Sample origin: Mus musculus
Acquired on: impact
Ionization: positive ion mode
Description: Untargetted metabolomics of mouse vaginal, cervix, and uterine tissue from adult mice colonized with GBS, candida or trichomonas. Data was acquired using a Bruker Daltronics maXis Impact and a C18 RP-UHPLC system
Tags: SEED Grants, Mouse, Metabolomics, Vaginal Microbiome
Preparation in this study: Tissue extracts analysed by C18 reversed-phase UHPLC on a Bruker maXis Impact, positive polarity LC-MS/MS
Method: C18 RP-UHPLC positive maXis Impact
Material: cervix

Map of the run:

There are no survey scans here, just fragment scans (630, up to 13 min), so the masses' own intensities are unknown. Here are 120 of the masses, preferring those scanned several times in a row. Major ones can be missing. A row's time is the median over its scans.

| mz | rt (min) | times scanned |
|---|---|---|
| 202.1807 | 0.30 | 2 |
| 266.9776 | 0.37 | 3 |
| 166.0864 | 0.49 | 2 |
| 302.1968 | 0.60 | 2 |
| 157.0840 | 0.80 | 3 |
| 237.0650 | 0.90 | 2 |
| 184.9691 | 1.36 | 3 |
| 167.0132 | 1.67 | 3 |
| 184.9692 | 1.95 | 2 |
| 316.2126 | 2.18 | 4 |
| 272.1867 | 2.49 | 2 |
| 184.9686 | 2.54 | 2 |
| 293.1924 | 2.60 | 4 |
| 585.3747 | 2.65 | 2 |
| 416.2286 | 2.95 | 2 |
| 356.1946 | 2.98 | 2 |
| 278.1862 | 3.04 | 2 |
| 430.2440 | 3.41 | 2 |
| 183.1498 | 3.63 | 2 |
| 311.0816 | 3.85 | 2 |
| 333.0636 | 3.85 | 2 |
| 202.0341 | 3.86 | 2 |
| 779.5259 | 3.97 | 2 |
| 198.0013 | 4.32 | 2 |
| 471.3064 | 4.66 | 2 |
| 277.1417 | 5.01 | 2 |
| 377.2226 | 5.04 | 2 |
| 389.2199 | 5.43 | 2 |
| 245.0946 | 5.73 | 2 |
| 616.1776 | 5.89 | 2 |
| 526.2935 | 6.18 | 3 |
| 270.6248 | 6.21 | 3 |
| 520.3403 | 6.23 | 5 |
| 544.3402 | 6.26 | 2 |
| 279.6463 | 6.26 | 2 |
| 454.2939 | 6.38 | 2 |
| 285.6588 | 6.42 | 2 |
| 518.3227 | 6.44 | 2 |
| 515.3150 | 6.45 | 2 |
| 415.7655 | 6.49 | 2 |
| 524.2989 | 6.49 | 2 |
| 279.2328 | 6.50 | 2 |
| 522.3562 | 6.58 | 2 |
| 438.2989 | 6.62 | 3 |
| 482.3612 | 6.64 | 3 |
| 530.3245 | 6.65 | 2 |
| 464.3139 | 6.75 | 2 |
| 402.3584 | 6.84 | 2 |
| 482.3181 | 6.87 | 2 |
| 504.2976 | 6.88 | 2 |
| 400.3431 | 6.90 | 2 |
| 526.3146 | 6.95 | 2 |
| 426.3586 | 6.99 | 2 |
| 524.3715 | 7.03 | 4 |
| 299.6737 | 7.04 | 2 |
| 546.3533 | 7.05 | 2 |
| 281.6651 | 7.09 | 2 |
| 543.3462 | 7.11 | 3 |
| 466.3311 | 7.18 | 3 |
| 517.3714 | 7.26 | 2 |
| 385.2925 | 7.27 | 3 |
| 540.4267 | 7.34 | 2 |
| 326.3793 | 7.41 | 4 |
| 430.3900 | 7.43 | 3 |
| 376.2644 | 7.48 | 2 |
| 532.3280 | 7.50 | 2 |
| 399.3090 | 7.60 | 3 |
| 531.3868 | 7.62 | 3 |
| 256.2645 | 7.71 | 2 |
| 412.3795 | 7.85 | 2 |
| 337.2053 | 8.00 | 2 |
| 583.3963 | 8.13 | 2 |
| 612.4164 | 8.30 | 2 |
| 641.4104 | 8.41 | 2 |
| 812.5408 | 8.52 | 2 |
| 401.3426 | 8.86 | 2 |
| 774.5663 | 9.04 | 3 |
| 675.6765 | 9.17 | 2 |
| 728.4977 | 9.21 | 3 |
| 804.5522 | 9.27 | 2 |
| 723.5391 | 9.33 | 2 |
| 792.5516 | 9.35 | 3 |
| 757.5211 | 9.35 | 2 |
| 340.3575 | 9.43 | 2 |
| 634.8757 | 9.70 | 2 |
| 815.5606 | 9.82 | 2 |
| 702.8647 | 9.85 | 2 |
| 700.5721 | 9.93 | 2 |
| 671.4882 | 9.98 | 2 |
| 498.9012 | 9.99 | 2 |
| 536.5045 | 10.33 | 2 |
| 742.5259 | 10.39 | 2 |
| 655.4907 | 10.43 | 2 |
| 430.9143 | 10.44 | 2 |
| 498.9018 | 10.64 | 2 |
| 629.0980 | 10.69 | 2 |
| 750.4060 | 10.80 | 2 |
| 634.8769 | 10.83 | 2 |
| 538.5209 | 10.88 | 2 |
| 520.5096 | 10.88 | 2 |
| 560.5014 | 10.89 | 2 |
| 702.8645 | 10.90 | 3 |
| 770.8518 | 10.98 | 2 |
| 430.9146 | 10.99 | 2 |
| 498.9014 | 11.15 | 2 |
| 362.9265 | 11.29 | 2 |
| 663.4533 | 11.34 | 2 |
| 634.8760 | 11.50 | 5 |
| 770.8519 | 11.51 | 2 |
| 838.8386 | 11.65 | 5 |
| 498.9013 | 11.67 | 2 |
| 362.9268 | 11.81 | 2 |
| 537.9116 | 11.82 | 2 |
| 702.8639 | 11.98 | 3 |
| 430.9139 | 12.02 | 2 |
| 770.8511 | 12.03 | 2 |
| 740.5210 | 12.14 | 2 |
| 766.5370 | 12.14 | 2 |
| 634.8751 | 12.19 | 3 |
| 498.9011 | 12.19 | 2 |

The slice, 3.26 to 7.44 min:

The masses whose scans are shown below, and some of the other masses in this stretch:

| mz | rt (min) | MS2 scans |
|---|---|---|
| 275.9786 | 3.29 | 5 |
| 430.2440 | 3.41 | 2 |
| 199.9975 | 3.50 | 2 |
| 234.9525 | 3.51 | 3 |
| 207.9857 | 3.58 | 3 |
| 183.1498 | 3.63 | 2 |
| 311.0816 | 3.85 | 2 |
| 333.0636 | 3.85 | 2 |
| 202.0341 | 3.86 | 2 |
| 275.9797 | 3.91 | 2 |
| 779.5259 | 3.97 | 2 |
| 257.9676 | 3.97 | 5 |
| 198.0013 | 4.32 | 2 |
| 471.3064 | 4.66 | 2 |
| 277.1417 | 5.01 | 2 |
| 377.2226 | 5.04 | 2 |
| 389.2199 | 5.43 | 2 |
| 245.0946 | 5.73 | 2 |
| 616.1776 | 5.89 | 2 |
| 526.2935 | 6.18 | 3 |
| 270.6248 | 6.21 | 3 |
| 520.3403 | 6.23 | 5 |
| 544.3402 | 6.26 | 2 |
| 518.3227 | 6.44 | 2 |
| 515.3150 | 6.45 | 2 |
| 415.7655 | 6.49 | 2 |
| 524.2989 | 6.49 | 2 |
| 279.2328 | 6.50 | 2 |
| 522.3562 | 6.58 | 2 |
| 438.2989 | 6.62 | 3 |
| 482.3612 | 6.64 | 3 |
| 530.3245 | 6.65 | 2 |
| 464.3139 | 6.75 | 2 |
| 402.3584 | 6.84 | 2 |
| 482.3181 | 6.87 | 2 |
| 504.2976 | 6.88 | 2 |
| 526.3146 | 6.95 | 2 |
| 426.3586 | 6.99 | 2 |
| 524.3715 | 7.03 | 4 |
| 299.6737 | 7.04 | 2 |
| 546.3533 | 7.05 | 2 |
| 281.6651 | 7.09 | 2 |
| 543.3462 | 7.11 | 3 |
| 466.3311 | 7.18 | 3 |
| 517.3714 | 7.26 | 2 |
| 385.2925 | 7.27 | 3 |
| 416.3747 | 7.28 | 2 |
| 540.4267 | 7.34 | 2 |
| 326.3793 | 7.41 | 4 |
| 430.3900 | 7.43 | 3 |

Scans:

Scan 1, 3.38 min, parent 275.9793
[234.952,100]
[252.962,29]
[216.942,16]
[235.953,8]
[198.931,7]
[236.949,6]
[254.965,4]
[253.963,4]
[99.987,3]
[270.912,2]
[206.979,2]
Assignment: Likely inorganic or metal-containing ion. Confidence 0.80.

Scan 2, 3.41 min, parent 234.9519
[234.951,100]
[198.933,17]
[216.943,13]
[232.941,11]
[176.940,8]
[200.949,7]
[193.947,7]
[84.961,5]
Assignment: Likely inorganic or metal-containing ion. Confidence 0.80.

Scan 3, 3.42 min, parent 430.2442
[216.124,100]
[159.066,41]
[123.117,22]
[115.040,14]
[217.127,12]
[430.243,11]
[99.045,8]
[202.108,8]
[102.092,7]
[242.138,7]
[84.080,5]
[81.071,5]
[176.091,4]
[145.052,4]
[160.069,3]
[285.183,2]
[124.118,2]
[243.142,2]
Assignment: Likely COC(=O)CCC(=O)OCCN1C(C)(C)CC(OC(=O)CCC(=O)OC)CC1(C)C (C21H35NO8, [M+H]+). Confidence 0.78. Class: Carboxylic acids and derivatives.
Assigned peaks: 81.071 C6H9+ | 84.080 C5H10N+ tetrahydropyridinium (piperidine type) | 99.045 C5H7O2+ | 102.092 C5H12NO+ | 115.040 C5H7O3+ (*C(=O)CCC(=O)OC) | 123.117 C9H15+ | 159.066 C7H11O4+ (*CCOC(=O)CCC(=O)OC) | 202.108 C9H16NO4+ | 216.124 C10H18NO4+ | 242.138 C12H20NO4+ loss of C9H16O4 | 430.243 precursor
Chance of each structure for C21H35NO8 [M+H]+: COC(=O)CCC(=O)OCCN1C(C)(C)CC(OC(=O)CCC(=O)OC)CC1(C)C, p=0.78 | other, p=0.22

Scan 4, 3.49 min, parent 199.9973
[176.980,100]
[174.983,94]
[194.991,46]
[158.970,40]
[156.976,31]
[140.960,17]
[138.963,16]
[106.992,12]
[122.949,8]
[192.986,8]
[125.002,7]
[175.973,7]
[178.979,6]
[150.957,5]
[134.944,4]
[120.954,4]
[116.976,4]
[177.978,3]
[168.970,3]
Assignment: Likely inorganic or metal-containing ion. Confidence 0.80.

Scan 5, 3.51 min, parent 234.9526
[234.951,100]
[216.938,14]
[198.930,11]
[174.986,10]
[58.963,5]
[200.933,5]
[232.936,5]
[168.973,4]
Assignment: Likely inorganic or metal-containing ion. Confidence 0.80.

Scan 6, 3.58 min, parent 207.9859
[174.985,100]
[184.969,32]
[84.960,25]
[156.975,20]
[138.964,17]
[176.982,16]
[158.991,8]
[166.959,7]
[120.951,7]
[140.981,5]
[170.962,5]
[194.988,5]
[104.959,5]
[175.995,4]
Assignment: Likely inorganic or metal-containing ion. Confidence 0.80.

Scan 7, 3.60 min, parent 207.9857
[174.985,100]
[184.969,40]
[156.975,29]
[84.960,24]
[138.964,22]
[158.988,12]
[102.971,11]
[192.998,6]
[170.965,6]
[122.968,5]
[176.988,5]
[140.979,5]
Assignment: Likely inorganic or metal-containing ion. Confidence 0.80.

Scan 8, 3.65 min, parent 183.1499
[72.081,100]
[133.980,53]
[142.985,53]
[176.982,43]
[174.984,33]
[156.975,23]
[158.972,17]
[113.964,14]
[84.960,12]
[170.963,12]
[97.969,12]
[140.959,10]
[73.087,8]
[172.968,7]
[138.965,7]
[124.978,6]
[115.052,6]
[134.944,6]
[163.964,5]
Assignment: Tentative composition C10H19N2O+. Some main peaks are unassigned, so the spectrum may be mixed.

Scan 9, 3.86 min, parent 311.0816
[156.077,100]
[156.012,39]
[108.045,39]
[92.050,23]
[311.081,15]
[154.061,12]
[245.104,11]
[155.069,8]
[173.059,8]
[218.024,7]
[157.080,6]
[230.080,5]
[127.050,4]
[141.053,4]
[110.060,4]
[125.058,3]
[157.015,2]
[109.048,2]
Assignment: Likely Sulfadimethoxine, COc1cc(NS(=O)(=O)c2ccc(N)cc2)nc(OC)n1 (C12H14N4O4S, [M+H]+). Confidence 0.79.
Assigned peaks: 92.050 C6H6N+ (*c1ccc(N)cc1) | 108.045 C6H6NO+ | 127.050 C5H7N2O2+ loss of C7H8N2O2S | 154.061 C6H8N3O2+ (*Nc1cc(OC)nc(OC)n1) | 156.012 C6H6NO2S+ (*S(=O)(=O)c1ccc(N)cc1) | 156.077 C6H10N3O2+ (*Nc1cc(OC)nc(OC)n1) | 218.024 C6H8N3O4S+ (*S(=O)(=O)Nc1cc(OC)nc(OC)n1) | 245.104 C12H13N4O2+ loss of H2O2S | 311.081 precursor
Chance of each structure for C12H14N4O4S [M+H]+: Sulfadimethoxine, COc1cc(NS(=O)(=O)c2ccc(N)cc2)nc(OC)n1, p=0.79 | sulphamoprine, COc1cc(OC)nc(NS(=O)(=O)c2ccc(N)cc2)n1, p=0.09 | Sulfadoxine, COc1ncnc(NS(=O)(=O)c2ccc(N)cc2)c1OC, p=0.05 | other, p=0.07

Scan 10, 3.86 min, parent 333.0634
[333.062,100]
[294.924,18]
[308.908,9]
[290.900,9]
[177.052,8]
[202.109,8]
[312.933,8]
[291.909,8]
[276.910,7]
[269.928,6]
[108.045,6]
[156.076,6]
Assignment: Comes out with scan 9, and together they fit one molecule, C12H14N4O4S, as [M+H]+ there and [M+Na]+ here. The ion is then C12H14N4NaO4S+.

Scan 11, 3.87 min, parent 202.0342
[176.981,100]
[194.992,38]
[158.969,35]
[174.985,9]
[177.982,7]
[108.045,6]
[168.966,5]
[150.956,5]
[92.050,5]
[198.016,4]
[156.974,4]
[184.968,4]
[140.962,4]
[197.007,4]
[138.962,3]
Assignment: Likely inorganic or metal-containing ion. Confidence 0.80.

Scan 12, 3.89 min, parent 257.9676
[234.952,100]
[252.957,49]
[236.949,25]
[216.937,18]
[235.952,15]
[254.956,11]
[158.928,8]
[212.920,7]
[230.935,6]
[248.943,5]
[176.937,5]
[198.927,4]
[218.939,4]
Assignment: Likely inorganic or metal-containing ion. Confidence 0.80.

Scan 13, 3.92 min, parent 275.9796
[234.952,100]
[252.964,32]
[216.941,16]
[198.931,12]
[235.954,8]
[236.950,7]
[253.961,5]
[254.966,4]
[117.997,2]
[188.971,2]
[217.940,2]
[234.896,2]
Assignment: Likely inorganic or metal-containing ion. Confidence 0.80.

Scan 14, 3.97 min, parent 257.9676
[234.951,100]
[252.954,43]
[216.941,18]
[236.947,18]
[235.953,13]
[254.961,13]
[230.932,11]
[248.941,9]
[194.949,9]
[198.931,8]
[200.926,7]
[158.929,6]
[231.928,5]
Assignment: Likely inorganic or metal-containing ion. Confidence 0.80.

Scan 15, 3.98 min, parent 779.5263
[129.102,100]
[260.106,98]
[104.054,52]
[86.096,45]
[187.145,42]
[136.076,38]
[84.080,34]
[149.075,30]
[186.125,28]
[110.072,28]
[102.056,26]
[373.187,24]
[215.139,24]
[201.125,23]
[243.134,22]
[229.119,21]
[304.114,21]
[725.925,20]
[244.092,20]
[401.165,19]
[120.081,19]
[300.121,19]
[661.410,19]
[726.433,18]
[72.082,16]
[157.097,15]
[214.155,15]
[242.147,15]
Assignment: Fragments with one fitting formula: 120.081 C8H10N+, 102.056 C4H8NO2+, 84.080 C5H10N+. No formula scored well. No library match.

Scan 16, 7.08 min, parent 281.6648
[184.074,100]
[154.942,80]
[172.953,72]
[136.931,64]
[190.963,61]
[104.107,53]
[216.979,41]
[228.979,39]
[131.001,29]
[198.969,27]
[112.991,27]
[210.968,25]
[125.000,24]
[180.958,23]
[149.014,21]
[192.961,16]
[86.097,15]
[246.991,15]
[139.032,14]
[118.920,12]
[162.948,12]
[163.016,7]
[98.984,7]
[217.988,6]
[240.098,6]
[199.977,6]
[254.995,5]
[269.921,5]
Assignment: Likely inorganic or metal-containing ion. A better scan would help confirm this. Confidence 0.53.

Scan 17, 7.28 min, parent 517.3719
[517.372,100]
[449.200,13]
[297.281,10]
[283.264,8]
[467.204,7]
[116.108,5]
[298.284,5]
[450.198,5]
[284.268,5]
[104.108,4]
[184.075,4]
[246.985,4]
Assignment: Tentative composition C26H54NaO8+. Another ion of the same compound would help confirm this.

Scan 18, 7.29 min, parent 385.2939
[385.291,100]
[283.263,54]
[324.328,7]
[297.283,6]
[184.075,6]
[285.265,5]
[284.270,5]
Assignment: Tentative formulas, best first: C22H41O5+, score 0.11. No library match.

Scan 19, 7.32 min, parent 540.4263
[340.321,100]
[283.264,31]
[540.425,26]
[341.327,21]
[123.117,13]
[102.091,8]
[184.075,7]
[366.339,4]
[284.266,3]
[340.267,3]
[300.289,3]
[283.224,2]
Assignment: Likely formula C31H57NO6 ([M+H]+, ion C31H58NO6+). Confidence 0.81. Class: Fatty Acyls.
Assigned peaks: 102.091 C5H12NO+ | 123.117 C9H15+ | 283.264 C18H35O2+ | 340.321 C21H42NO2+ | 366.339 C23H44NO2+ loss of C8H14O4 | 540.425 precursor
Chance of each structure for C31H57NO6 [M+H]+: CCCCCCCCCCCCCCCC(=O)OCCN1C(C)(C)CC(OC(=O)CCC(=O)O)CC1(C)C (in silico), p=0.23 | other, p=0.77

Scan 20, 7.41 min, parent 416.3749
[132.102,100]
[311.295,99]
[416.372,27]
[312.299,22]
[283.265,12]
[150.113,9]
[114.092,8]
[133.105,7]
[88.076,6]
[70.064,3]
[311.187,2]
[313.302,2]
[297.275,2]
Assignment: Tentatively CCCCCCCCCCCCCCCCCC(=O)OCCN(CCO)CCO or a related isomer (C24H49NO4, [M+H]+). Confidence 0.63. Class: Fatty Acyls.
Assigned peaks: 88.076 C4H10NO+ | 114.092 C6H12NO+ | 132.102 C6H14NO2+ | 150.113 C6H16NO3+ | 311.295 C20H39O2+ loss of C4H11NO2 | 416.372 precursor

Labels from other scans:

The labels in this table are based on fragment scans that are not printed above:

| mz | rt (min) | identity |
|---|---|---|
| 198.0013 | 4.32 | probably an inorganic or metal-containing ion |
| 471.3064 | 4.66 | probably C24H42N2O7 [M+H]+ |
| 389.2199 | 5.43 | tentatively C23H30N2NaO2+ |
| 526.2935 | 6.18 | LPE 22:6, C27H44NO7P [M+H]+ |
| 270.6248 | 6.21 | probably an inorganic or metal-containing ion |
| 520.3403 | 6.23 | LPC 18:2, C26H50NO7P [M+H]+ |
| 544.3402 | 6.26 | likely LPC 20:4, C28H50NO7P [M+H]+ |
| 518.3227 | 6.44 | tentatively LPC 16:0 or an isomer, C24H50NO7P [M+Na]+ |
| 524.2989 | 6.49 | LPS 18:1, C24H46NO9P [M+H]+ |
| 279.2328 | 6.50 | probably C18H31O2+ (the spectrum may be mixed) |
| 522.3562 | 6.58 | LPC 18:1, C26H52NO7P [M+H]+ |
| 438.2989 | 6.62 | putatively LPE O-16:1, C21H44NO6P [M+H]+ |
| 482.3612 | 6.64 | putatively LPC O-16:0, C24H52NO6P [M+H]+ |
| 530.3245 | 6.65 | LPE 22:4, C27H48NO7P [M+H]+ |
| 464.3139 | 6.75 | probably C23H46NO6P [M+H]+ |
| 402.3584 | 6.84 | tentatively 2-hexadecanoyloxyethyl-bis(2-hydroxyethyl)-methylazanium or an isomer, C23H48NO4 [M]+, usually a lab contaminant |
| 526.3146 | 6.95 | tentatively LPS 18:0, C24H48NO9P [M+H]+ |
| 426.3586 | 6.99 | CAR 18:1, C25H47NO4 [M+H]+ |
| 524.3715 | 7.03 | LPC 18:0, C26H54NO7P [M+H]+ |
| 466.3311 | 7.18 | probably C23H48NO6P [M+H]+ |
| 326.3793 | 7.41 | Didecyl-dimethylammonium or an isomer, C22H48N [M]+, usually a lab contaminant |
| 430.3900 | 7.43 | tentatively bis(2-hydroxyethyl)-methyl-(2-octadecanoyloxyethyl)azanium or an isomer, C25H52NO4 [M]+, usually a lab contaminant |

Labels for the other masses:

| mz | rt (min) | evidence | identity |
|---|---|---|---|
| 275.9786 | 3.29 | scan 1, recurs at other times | probably an inorganic or metal-containing ion (perhaps background, or a peak's tail) |
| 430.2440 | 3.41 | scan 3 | likely COC(=O)CCC(=O)OCCN1C(C)(C)CC(OC(=O)CCC(=O)OC)CC1(C)C, C21H35NO8 [M+H]+, usually a lab contaminant |
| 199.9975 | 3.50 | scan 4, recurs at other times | probably an inorganic or metal-containing ion (perhaps background, or a peak's tail) |
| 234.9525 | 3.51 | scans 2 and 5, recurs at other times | probably an inorganic or metal-containing ion (perhaps background, or a peak's tail) |
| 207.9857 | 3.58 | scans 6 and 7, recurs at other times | probably an inorganic or metal-containing ion (perhaps background, or a peak's tail) |
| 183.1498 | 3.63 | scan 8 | tentatively C10H19N2O+ (the spectrum may be mixed) |
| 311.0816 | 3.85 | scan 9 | likely Sulfadimethoxine, C12H14N4O4S [M+H]+, often an added standard |
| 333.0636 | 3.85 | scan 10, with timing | probably [M+Na]+ of the molecule that gives 311.0816 (likely Sulfadimethoxine), often an added standard |
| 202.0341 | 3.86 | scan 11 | probably an inorganic or metal-containing ion |
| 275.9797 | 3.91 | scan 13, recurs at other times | probably an inorganic or metal-containing ion (perhaps background, or a peak's tail) |
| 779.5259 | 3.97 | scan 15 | unlabelled |
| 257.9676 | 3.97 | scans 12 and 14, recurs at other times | probably an inorganic or metal-containing ion (perhaps background, or a peak's tail) |
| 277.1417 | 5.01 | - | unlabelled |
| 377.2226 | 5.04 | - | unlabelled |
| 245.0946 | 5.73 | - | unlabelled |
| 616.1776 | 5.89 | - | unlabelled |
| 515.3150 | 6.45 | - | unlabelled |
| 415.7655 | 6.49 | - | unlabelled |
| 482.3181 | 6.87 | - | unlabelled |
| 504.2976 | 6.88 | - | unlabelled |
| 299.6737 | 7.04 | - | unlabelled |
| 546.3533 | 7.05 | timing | probably [M+Na]+ of the molecule that gives 524.3715 (LPC 18:0) |
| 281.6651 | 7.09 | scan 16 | probably an inorganic or metal-containing ion |
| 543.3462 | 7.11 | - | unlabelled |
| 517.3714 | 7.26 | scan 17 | tentatively C26H54NaO8+ |
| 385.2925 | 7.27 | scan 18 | unlabelled |
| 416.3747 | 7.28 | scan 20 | tentatively CCCCCCCCCCCCCCCCCC(=O)OCCN(CCO)CCO or an isomer, C24H49NO4 [M+H]+, usually a lab contaminant |
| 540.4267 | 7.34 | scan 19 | probably C31H57NO6 [M+H]+ |

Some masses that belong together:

- At 3.85 min, 2 masses probably come from one molecule, likely Sulfadimethoxine (C12H14N4O4S), often an added standard: 311.0816 [M+H]+ and 333.0636 [M+Na]+.
- At 7.03 min, 2 masses probably come from one molecule, LPC 18:0 (C26H54NO7P): 524.3715 [M+H]+ and 546.3533 [M+Na]+.